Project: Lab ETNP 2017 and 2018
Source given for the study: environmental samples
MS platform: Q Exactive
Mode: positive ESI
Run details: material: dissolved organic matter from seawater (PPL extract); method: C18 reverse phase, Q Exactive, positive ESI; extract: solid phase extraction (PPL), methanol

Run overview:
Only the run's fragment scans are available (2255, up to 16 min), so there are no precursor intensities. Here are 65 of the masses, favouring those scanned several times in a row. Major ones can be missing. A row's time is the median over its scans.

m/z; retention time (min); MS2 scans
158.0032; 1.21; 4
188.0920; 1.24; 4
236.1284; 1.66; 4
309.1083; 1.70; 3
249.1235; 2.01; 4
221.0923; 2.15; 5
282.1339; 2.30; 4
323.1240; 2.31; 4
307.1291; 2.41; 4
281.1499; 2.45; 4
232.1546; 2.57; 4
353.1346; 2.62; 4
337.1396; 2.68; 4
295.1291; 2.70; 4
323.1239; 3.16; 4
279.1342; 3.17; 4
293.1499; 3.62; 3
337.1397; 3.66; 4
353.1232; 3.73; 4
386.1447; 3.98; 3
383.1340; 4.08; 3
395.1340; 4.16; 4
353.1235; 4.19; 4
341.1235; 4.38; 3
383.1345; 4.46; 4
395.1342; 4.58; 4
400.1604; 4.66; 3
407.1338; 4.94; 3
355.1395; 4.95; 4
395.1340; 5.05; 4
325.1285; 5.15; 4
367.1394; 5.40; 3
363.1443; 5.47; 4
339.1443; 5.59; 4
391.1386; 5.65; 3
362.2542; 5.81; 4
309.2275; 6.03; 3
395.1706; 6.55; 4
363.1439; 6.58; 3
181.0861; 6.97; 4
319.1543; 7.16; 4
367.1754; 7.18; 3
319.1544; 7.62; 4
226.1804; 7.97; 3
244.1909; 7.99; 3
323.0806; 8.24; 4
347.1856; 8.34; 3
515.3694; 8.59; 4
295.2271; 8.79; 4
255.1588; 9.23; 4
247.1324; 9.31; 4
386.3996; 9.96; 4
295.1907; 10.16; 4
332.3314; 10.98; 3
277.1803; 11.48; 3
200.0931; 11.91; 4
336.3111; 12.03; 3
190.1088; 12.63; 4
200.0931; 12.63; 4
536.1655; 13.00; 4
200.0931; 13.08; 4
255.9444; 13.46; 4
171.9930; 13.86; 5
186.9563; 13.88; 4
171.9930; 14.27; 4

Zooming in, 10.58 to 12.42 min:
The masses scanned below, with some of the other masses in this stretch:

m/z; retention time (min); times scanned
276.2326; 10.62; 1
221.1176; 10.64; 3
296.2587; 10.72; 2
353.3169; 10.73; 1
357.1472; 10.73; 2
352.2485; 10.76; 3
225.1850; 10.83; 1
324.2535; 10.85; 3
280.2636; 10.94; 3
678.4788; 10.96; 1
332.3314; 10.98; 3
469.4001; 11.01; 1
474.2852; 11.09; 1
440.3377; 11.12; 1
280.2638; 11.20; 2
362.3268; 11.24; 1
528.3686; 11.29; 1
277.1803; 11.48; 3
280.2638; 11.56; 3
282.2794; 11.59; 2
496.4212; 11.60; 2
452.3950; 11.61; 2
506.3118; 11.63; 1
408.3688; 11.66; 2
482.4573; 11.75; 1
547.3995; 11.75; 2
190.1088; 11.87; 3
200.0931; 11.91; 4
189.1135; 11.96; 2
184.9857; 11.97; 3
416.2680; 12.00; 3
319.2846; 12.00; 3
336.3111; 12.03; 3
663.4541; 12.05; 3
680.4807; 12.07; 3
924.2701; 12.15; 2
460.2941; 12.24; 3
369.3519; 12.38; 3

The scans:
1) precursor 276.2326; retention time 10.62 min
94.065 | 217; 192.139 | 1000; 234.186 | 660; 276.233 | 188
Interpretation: Assigned product ions: 234.186 C15H24NO+, 192.139 C12H18NO+. Ion formula C18H30NO+; adduct and structure open.

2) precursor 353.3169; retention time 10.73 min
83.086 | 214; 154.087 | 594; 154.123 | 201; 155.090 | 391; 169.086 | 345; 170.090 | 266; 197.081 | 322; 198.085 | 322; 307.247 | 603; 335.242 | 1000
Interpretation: Small ions: 154.123 C9H16NO+, 154.087 C8H12NO2+, 83.086 C6H11+. Formula: undetermined. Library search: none.

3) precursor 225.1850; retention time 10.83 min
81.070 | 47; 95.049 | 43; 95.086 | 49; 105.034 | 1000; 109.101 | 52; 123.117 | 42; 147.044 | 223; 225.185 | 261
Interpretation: Fragments: 109.101 C8H13+, 95.086 C7H11+, 81.070 C6H9+. Ion formula probably C14H25O2+.

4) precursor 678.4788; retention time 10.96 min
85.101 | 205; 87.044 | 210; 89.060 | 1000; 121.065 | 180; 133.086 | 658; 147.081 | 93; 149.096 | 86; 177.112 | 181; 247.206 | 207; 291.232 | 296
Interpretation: Assigned product ions: 291.232 C19H31O2+, 133.086 C6H13O3+, 89.060 C4H9O2+, 87.044 C4H7O2+. Ion formula C35H68NO11+; adduct and structure open. Class: Phenol ethers.

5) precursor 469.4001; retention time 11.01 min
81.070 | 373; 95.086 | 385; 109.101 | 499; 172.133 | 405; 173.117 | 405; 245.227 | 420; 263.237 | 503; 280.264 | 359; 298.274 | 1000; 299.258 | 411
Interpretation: Tentative formulas, best first: C27H53N2O4+ 0.86. Assuming C27H53N2O4+: peaks explained: 299.258 C18H35O3+, 298.274 C18H36NO2+, 263.237 C18H31O+, 245.227 C18H29+, 172.133 C9H18NO2+, 109.101 C8H13+. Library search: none.

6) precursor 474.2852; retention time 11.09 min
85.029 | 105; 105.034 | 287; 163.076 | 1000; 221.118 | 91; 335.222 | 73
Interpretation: Fragments: 221.118 C13H17O3+, 163.076 C10H11O2+, 105.034 C7H5O+, 85.029 C4H5O2+. Ion formula probably C27H40NO6+.

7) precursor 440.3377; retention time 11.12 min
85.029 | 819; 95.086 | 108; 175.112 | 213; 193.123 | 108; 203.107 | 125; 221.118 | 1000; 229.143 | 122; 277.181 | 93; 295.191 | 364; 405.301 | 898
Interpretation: Ion formula probably C25H46NO5+.

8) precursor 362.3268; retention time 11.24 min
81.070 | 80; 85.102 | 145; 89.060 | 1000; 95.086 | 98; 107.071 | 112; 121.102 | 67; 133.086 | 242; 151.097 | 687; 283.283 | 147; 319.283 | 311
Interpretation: Assigned product ions: 151.097 C6H15O4+, 107.071 C4H11O3+, 85.102 C6H13+. Ion formula C20H44NO4+; adduct and structure open. Class: Organooxygen compounds.

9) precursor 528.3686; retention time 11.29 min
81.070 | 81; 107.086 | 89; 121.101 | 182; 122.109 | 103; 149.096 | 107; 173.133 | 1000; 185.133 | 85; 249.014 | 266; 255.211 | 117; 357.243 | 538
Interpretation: Fragments: 357.243 C23H33O3+, 173.133 C13H17+. Ion formula probably C32H50NO5+.

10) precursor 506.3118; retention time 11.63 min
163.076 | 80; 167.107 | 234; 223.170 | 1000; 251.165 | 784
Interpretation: Peaks explained: 251.165 C15H23O3+, 223.170 C14H23O2+, 167.107 C10H15O2+. Ion formula probably C28H44NO7+.

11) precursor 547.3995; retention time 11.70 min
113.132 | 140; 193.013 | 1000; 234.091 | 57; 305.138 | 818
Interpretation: Fragments: 305.138 C17H21O5+, 193.013 C9H5O5+. Ion formula C33H55O6+; adduct and structure open. Class: Benzene and substituted derivatives.

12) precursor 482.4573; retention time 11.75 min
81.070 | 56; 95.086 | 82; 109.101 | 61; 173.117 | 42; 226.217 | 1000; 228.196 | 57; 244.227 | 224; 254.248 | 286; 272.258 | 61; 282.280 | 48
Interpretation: Assigned product ions: 254.248 C16H32NO+, 244.227 C14H30NO2+, 226.217 C14H28NO+. Likely formula C30H59NO3 ([M+H]+, ion C30H60NO3+). Class: Fatty Acyls.
Chance of each structure for C30H59NO3 [M+H]+:
CCCCCCCCCCCCCCCC(=O)OCCNC(=O)CCCCCCCCCCC (in silico): 0.16
not listed: 0.84

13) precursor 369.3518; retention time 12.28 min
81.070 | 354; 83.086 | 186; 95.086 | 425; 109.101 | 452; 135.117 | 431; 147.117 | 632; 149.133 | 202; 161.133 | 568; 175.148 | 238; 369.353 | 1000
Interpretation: Assigned product ions: 161.133 C12H17+, 147.117 C11H15+, 135.117 C10H15+, 109.101 C8H13+. Ion formula C27H45+; adduct and structure open. Class: Steroids and steroid derivatives.

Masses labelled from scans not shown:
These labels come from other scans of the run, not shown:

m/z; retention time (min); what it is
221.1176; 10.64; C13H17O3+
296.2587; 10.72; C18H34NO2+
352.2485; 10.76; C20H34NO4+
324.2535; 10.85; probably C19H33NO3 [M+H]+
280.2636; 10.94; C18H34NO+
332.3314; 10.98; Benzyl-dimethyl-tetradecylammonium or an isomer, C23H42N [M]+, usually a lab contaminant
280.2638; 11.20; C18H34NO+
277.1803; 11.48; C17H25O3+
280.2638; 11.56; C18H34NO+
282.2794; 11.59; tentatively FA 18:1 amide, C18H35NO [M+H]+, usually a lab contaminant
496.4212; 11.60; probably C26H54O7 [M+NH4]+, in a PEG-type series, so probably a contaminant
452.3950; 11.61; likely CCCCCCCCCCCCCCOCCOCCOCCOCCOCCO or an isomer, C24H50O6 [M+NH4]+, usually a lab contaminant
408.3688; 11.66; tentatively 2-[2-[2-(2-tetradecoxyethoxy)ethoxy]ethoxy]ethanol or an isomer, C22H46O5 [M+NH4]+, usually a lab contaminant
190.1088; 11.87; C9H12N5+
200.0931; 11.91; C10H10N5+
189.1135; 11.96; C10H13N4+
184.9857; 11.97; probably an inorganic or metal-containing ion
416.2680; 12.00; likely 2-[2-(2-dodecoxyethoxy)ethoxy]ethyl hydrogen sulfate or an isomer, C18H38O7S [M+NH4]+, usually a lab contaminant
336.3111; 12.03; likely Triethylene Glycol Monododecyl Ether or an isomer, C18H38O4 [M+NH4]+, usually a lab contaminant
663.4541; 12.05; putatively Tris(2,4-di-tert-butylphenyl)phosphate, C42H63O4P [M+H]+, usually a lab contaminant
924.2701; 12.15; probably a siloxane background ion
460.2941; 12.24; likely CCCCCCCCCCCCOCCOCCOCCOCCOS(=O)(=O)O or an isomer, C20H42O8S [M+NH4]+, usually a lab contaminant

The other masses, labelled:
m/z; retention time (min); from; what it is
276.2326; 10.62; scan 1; C18H30NO+
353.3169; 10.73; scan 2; unlabelled
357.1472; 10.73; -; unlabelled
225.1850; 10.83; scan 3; tentatively C14H25O2+
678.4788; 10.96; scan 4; C35H68NO11+, in a PEG-type series, so probably a contaminant
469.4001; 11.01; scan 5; unlabelled
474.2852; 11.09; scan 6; tentatively C27H40NO6+
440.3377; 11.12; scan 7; tentatively C25H46NO5+
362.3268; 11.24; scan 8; C20H44NO4+
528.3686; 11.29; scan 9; tentatively C32H50NO5+
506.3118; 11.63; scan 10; tentatively C28H44NO7+
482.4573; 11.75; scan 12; probably C30H59NO3 [M+H]+
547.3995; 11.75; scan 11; C33H55O6+
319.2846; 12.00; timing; probably [M+H]+ of the molecule that gives 336.3111 (likely Triethylene Glycol Monododecyl Ether or an isomer), usually a lab contaminant
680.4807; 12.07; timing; probably [M+NH4]+ of the molecule that gives 663.4541 (putatively Tris(2,4-di-tert-butylphenyl)phosphate), usually a lab contaminant
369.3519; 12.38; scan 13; C27H45+

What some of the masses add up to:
- At 12.03 min, 2 masses probably come from one molecule, likely Triethylene Glycol Monododecyl Ether or an isomer (C18H38O4), usually a lab contaminant: 336.3111 [M+NH4]+ and 319.2846 [M+H]+.
- At 12.05 min, 2 masses probably come from one molecule, putatively Tris(2,4-di-tert-butylphenyl)phosphate (C42H63O4P), usually a lab contaminant: 663.4541 [M+H]+ and 680.4807 [M+NH4]+.